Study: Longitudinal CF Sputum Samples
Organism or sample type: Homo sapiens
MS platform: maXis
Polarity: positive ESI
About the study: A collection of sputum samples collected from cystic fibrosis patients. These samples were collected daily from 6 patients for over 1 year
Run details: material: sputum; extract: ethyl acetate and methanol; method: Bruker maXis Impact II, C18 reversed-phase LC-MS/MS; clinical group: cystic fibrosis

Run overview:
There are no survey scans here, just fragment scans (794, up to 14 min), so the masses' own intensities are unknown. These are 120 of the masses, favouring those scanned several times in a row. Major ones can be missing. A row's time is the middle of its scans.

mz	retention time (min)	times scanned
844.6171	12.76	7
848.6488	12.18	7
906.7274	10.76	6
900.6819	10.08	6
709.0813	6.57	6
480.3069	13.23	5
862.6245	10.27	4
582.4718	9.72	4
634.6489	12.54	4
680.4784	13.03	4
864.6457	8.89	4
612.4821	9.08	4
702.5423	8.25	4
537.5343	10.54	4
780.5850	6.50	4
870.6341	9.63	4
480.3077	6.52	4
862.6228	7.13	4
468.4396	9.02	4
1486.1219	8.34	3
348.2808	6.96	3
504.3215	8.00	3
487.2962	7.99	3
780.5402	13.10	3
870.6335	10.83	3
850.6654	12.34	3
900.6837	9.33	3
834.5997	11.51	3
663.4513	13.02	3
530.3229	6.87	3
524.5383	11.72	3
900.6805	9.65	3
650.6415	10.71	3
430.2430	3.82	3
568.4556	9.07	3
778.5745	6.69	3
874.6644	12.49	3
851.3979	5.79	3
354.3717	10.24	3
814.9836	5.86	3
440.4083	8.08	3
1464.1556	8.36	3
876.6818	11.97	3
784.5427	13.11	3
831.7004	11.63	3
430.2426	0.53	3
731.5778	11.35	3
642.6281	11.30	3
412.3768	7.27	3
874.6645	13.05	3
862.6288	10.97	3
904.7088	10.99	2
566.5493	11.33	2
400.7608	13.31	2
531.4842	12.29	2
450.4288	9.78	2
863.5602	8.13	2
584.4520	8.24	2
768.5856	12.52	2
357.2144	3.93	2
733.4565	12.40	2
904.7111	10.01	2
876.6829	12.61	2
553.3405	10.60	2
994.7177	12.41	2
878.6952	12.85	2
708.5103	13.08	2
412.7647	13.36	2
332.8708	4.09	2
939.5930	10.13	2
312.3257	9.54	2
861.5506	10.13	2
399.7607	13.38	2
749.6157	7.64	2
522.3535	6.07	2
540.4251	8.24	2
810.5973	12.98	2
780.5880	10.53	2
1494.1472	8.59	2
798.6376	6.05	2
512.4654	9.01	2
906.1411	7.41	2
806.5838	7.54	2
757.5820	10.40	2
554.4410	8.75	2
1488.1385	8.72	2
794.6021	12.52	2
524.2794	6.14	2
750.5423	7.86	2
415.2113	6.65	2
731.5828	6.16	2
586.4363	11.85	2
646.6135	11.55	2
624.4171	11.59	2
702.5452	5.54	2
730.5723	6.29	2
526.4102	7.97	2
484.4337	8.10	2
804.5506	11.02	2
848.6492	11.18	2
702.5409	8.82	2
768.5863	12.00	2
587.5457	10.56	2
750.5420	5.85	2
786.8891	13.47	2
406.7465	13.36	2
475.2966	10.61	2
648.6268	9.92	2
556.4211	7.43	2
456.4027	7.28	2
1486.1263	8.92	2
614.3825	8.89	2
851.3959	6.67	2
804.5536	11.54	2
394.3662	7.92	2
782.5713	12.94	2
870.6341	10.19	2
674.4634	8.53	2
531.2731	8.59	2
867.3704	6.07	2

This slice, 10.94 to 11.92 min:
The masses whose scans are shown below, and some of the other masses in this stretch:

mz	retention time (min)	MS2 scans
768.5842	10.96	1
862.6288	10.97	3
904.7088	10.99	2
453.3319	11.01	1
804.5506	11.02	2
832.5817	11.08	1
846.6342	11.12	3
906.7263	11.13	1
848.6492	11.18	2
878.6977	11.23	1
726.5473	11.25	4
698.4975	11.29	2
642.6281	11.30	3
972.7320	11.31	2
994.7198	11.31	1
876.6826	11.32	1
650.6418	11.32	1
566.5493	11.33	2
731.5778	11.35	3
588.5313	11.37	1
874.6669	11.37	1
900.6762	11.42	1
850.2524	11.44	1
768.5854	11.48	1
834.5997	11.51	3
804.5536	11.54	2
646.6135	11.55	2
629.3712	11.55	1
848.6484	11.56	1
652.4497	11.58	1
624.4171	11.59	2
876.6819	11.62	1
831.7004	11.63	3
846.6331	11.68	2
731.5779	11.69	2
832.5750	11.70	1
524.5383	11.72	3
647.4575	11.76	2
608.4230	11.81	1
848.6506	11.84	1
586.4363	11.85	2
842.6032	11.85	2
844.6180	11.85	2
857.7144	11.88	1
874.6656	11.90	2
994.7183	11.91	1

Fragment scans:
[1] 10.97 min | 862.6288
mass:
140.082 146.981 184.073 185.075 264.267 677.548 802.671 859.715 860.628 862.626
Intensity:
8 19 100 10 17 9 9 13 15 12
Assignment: Ion formula probably C50H89NO8P+.
Peak formulas, by exact mass: 264.267 C18H34N+; 862.626 C50H89NO8P+ precursor

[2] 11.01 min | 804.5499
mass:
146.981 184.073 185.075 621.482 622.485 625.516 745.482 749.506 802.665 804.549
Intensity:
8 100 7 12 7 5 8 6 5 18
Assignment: The ion is C44H80NNaO8P+.
Peak formulas, by exact mass: 146.981 C2H5NaO4P+; 745.482 C41H71NaO8P+; 804.549 C44H80NNaO8P+ precursor

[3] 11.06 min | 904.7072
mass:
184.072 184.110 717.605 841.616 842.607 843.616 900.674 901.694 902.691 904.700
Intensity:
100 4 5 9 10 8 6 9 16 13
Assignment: Tentatively the lipid PC O-46:6 (C54H98NO7P, [M+H]+). A better scan would help confirm this.

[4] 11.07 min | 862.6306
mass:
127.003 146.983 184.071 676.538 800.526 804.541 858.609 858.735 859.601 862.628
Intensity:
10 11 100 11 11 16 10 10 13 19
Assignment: Ion C50H89NO8P+, likely [M+H]+ of C50H88NO8P; structure open.
Peak formulas, by exact mass: 127.003 C5H3O4+; 146.983 C4H4O4P+; 676.538 C41H75NO4P+; 862.628 C50H89NO8P+ precursor

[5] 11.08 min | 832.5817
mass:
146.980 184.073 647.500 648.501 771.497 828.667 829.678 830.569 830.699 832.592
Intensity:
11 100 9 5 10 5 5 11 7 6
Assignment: Ion C48H83NO8P+, likely [M+H]+ of C48H82NO8P; structure open. A better scan would help confirm this.

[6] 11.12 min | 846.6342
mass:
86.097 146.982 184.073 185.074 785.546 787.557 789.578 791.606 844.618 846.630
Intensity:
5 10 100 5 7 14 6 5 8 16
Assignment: Tentatively the lipid PC O-42:7 (C50H88NO7P, [M+H]+). A better scan would help confirm this.
Peak formulas, by exact mass: 86.097 C5H12N+; 787.557 C47H80O7P+; 789.578 C47H82O7P+; 846.630 C50H89NO7P+ precursor

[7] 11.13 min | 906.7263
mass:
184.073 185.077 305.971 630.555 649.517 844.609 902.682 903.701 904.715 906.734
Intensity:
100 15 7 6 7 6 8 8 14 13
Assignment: Tentatively the lipid PC O-46:5 (C54H100NO7P, [M+H]+). A better scan would help confirm this.
Peak formulas, by exact mass: 630.555 C37H77NO4P+; 649.517 C36H74O7P+; 906.734 C54H101NO7P+ precursor

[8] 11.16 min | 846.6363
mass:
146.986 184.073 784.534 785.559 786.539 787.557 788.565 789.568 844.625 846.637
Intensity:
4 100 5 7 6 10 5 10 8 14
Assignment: Tentatively the lipid PC O-42:7 (C50H88NO7P, [M+H]+). A better scan would help confirm this.
Peak formulas, by exact mass: 787.557 C47H80O7P+; 846.637 C50H89NO7P+ precursor

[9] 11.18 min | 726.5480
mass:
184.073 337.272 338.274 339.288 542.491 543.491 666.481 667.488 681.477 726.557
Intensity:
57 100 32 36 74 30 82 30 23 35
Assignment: Ion C41H77NO7P+, likely [M+H]+ of C41H76NO7P; structure open. Class: Glycerophospholipids. A better scan would help confirm this.
Peak formulas, by exact mass: 337.272 C21H37O3+; 339.288 C21H39O3+; 542.491 C36H64NO2+; 666.481 C38H69NO6P+

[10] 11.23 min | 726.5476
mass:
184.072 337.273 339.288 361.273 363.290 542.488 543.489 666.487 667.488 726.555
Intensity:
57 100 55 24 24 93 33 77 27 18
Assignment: The ion is C41H77NO7P+. A better scan would help confirm this.
Peak formulas, by exact mass: 337.273 C21H37O3+; 339.288 C21H39O3+; 361.273 C23H37O3+; 363.290 C23H39O3+; 666.487 C38H69NO6P+

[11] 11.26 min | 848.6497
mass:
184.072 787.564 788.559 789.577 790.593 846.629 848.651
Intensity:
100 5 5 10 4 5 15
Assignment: Ion C50H91NO7P+, likely [M+H]+ of C50H90NO7P; structure open. A better scan would help confirm this.
Peak formulas, by exact mass: 789.577 C47H82O7P+; 848.651 C50H91NO7P+ precursor

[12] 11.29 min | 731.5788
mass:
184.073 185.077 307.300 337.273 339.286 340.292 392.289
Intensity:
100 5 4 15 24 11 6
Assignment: Tentatively the lipid PE O-36:2 (C41H80NO7P, [M+H]+). The selected precursor is its M+1 isotope peak.

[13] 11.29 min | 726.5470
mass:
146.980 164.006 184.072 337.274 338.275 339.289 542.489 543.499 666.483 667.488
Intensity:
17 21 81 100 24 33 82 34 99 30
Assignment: Ion formula probably C41H77NO7P+. A better scan would help confirm this.
Peak formulas, by exact mass: 337.274 C21H37O3+; 339.289 C21H39O3+; 542.489 C36H64NO2+; 666.483 C38H69NO6P+

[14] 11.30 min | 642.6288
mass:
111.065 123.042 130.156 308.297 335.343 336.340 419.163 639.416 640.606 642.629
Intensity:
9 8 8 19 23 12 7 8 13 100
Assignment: Small ions: 111.065 C4H7N4+.

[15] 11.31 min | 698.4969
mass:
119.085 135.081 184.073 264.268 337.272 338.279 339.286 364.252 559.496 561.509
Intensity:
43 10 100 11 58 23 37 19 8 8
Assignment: Small ions: 119.085 C9H11+.

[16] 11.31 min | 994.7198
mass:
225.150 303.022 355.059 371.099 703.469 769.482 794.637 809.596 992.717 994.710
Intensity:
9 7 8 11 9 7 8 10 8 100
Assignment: Ion formula probably C54H101NNaO13+. This ion alone may not settle the call.
Peak formulas, by exact mass: 703.469 C39H68NaO9+; 794.637 C43H88NO11+; 809.596 C43H85O13+; 994.710 C54H101NNaO13+ precursor

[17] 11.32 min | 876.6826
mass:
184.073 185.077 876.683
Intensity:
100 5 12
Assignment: Ion C52H95NO7P+, likely [M+H]+ of C52H94NO7P; structure open.

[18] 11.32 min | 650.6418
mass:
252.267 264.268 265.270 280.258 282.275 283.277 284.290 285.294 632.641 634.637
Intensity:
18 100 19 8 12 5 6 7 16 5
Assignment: Ion C42H84NO3+, likely [M+H]+ of C42H83NO3; structure open. Class: Sphingolipids.
Peak formulas, by exact mass: 252.267 C17H34N+; 264.268 C18H34N+

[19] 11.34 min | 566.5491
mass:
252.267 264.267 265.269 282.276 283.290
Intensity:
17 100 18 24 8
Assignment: Cer 18:1;O2/18:0, C36H71NO3, [M+H]+; ceramide by its class-specific fragments. Double-bond positions are not determined.
Peak formulas, by exact mass: 252.267 C17H34N+; 264.267 C18H34N+

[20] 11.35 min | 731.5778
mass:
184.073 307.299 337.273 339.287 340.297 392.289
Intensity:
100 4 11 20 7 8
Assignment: Ion formula probably C41H81NO7P+. The selected precursor is its M+1 isotope peak.

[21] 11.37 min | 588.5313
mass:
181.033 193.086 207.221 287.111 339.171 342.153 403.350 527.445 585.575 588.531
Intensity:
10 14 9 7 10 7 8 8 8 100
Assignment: Comes out with scan 19, and the two masses fit one molecule, C36H71NO3, as [M+H]+ there and [M+Na]+ here. The ion is then C36H71NNaO3+.

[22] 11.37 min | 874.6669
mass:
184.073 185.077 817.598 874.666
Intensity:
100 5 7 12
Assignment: Tentatively the lipid PC O-44:7 (C52H92NO7P, [M+H]+). A better scan would help confirm this.

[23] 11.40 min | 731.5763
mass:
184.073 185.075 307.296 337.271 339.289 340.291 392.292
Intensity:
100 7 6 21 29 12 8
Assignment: Ion formula probably C41H81NO7P+. The selected precursor is its M+1 isotope peak.

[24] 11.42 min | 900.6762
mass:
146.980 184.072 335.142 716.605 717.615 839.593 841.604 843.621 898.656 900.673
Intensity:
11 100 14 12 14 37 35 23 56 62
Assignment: Tentatively the lipid PC O-46:8 (C54H94NO7P, [M+H]+). A better scan would help confirm this.
Peak formulas, by exact mass: 841.604 C51H86O7P+; 843.621 C51H88O7P+; 900.673 C54H95NO7P+ precursor

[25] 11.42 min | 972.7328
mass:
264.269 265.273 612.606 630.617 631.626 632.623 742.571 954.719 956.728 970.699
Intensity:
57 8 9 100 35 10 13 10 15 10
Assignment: Probably Hex2Cer 42:2;O2, C54H101NO13, as [M+H]+.
Peak formulas, by exact mass: 264.269 C18H34N+; 612.606 C42H78NO+; 630.617 C42H80NO2+; 742.571 C38H80NO12+; 954.719 C54H100NO12+

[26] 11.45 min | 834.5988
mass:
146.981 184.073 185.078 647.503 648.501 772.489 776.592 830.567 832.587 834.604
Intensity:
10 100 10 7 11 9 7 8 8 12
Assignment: Ion C48H85NO8P+, likely [M+H]+ of C48H84NO8P; structure open.
Peak formulas, by exact mass: 647.503 C36H72O7P+; 776.592 C46H83NO6P+; 834.604 C48H85NO8P+ precursor

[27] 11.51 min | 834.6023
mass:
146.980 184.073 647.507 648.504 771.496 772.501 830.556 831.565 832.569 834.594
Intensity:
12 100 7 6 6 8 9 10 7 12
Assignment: Probably PC 40:6, C48H84NO8P, as [M+H]+.
Peak formulas, by exact mass: 648.504 C39H71NO4P+; 834.594 C48H85NO8P+ precursor

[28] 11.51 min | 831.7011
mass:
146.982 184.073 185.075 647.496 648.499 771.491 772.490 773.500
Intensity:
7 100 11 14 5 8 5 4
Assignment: Probably PC O-40:1, C48H96NO7P, as [M+H]+. The selected precursor is its M+1 isotope peak.

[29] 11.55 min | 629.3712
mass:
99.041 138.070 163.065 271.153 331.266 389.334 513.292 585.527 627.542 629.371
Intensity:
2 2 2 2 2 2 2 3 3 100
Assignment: Ion formula probably C38H55NaO4P+. This ion alone may not settle the call.

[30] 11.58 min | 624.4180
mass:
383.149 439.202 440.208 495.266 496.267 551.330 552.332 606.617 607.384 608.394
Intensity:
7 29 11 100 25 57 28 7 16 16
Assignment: Ion formula probably C38H59NO4P+. This ion alone may not settle the call.
Peak formulas, by exact mass: 439.202 C26H32O4P+; 495.266 C30H40O4P+; 551.330 C34H48O4P+; 607.384 C38H56O4P+

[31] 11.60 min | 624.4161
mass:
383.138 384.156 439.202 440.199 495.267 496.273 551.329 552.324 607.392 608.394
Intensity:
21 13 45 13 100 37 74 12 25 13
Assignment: Ion formula probably C38H59NO4P+.
Peak formulas, by exact mass: 383.138 C22H24O4P+; 439.202 C26H32O4P+; 440.199 C25H31NO4P+; 495.267 C30H40O4P+; 551.329 C34H48O4P+; 552.324 C33H47NO4P+; 607.392 C38H56O4P+
Chance of each structure for C38H55O4P [M+NH4]+: CC(C)(C)c1ccc(OP(=O)(Oc2ccc(C(C)(C)C)cc2C(C)(C)C)Oc2ccc(C(C)(C)C)cc2C(C)(C)C)cc1 (in silico), p=0.17; other, p=0.83

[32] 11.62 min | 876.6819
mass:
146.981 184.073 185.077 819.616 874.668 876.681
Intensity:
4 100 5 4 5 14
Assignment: Ion C52H95NO7P+, likely [M+H]+ of C52H94NO7P; structure open.

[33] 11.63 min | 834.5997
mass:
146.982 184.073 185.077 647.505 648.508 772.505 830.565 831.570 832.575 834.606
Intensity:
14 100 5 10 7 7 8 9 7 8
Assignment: Ion C48H85NO8P+, likely [M+H]+ of C48H84NO8P; structure open.
Peak formulas, by exact mass: 647.505 C36H72O7P+; 648.508 C39H71NO4P+; 834.606 C48H85NO8P+ precursor

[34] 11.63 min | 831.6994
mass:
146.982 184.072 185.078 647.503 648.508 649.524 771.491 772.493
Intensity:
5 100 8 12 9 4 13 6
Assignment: Probably PC O-40:1, C48H96NO7P, as [M+H]+. The selected precursor is its M+1 isotope peak.

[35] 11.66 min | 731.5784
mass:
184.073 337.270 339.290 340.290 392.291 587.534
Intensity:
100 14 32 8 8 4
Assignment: Ion formula probably C41H81NO7P+. The selected precursor is its M+1 isotope peak.

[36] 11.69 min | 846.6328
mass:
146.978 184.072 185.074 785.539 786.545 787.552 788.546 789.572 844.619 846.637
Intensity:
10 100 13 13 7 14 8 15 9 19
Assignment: Tentatively the lipid PC O-42:7 (C50H88NO7P, [M+H]+). A better scan would help confirm this.
Peak formulas, by exact mass: 789.572 C47H82O7P+; 846.637 C50H89NO7P+ precursor

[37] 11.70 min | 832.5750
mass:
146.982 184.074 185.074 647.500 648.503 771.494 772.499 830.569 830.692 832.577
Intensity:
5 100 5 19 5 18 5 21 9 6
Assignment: Tentatively the lipid PC 40:7 (C48H82NO8P, [M+H]+). A better scan would help confirm this.

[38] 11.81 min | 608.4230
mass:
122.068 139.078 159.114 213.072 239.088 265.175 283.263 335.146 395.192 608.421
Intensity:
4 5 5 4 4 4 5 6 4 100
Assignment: Ion formula probably C36H60NNaO3P+. This ion alone may not settle the call.

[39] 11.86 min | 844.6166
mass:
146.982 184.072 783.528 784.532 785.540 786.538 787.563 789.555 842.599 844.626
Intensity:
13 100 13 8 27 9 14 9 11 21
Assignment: Ion formula probably C48H88NNaO7P+.
Peak formulas, by exact mass: 785.540 C45H79NaO7P+; 786.538 C44H78NNaO7P+; 787.563 C45H81NaO7P+; 844.626 C48H88NNaO7P+ precursor

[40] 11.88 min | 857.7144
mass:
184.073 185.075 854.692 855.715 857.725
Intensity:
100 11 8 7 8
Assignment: Probably PC O-42:2, C50H98NO7P, as [M+H]+. The selected precursor is its M+1 isotope peak.

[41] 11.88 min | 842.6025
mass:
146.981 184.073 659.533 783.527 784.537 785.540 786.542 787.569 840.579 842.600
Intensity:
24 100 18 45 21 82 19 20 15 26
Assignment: Ion formula probably C48H86NNaO7P+. This ion alone may not settle the call.
Peak formulas, by exact mass: 146.981 C2H5NaO4P+; 783.527 C45H77NaO7P+; 785.540 C45H79NaO7P+; 842.600 C48H86NNaO7P+ precursor

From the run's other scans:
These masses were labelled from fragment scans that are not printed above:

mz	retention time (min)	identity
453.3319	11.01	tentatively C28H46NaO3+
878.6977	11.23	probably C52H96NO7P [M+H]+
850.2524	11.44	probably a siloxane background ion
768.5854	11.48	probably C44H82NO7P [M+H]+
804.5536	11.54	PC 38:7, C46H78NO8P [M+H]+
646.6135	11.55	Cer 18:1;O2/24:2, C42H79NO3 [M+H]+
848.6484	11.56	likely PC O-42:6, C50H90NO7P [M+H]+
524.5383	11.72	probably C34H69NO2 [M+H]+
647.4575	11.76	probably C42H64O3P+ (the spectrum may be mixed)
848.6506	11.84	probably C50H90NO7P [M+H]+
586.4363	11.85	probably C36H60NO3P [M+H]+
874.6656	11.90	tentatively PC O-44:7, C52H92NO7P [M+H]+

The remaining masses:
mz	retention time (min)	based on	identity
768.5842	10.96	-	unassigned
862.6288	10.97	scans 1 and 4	probably C50H88NO8P [M+H]+
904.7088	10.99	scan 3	tentatively PC O-46:6, C54H98NO7P [M+H]+
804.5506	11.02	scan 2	C44H80NNaO8P+
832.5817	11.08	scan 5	probably C48H82NO8P [M+H]+
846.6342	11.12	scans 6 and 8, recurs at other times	tentatively PC O-42:7, C50H88NO7P [M+H]+ (perhaps background, or a peak's tail)
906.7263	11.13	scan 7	tentatively PC O-46:5, C54H100NO7P [M+H]+
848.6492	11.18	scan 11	probably C50H90NO7P [M+H]+
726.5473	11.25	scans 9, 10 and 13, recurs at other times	probably C41H76NO7P [M+H]+ (perhaps background, or a peak's tail)
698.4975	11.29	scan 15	unassigned
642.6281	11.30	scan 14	unassigned
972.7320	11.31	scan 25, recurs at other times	likely Hex2Cer 42:2;O2, C54H101NO13 [M+H]+ (perhaps background, or a peak's tail)
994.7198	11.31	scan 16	tentatively C54H101NNaO13+
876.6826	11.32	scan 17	probably C52H94NO7P [M+H]+
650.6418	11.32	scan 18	probably C42H83NO3 [M+H]+
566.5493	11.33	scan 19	Cer 18:1;O2/18:0, C36H71NO3 [M+H]+
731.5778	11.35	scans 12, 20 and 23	perhaps an isotope peak of C41H81NO7P+
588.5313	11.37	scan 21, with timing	probably [M+Na]+ of the molecule that gives 566.5493 (Cer 18:1;O2/18:0)
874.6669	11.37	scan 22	tentatively PC O-44:7, C52H92NO7P [M+H]+
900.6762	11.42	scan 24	tentatively PC O-46:8, C54H94NO7P [M+H]+
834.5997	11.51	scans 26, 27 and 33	likely PC 40:6, C48H84NO8P [M+H]+
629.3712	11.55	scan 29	tentatively C38H55NaO4P+
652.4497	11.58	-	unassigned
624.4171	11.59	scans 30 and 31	tentatively C38H59NO4P+
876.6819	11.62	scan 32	probably C52H94NO7P [M+H]+
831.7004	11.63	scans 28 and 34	perhaps an isotope peak of C48H97NO7P+
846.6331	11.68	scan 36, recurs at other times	tentatively PC O-42:7, C50H88NO7P [M+H]+ (perhaps background, or a peak's tail)
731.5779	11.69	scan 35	perhaps an isotope peak of C41H81NO7P+
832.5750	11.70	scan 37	tentatively PC 40:7, C48H82NO8P [M+H]+
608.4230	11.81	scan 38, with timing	probably [M+Na]+ of the molecule that gives 586.4363 (C36H60NO3P)
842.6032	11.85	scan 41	tentatively C48H86NNaO7P+
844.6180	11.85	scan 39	tentatively C48H88NNaO7P+
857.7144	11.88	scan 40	perhaps an isotope peak of C50H99NO7P+
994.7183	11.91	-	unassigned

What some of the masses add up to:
- At 11.33 min, 2 masses probably come from one molecule, Cer 18:1;O2/18:0 (C36H71NO3): 566.5493 [M+H]+ and 588.5313 [M+Na]+.
- At 11.85 min, 2 masses probably come from one molecule, C36H60NO3P: 586.4363 [M+H]+ and 608.4230 [M+Na]+.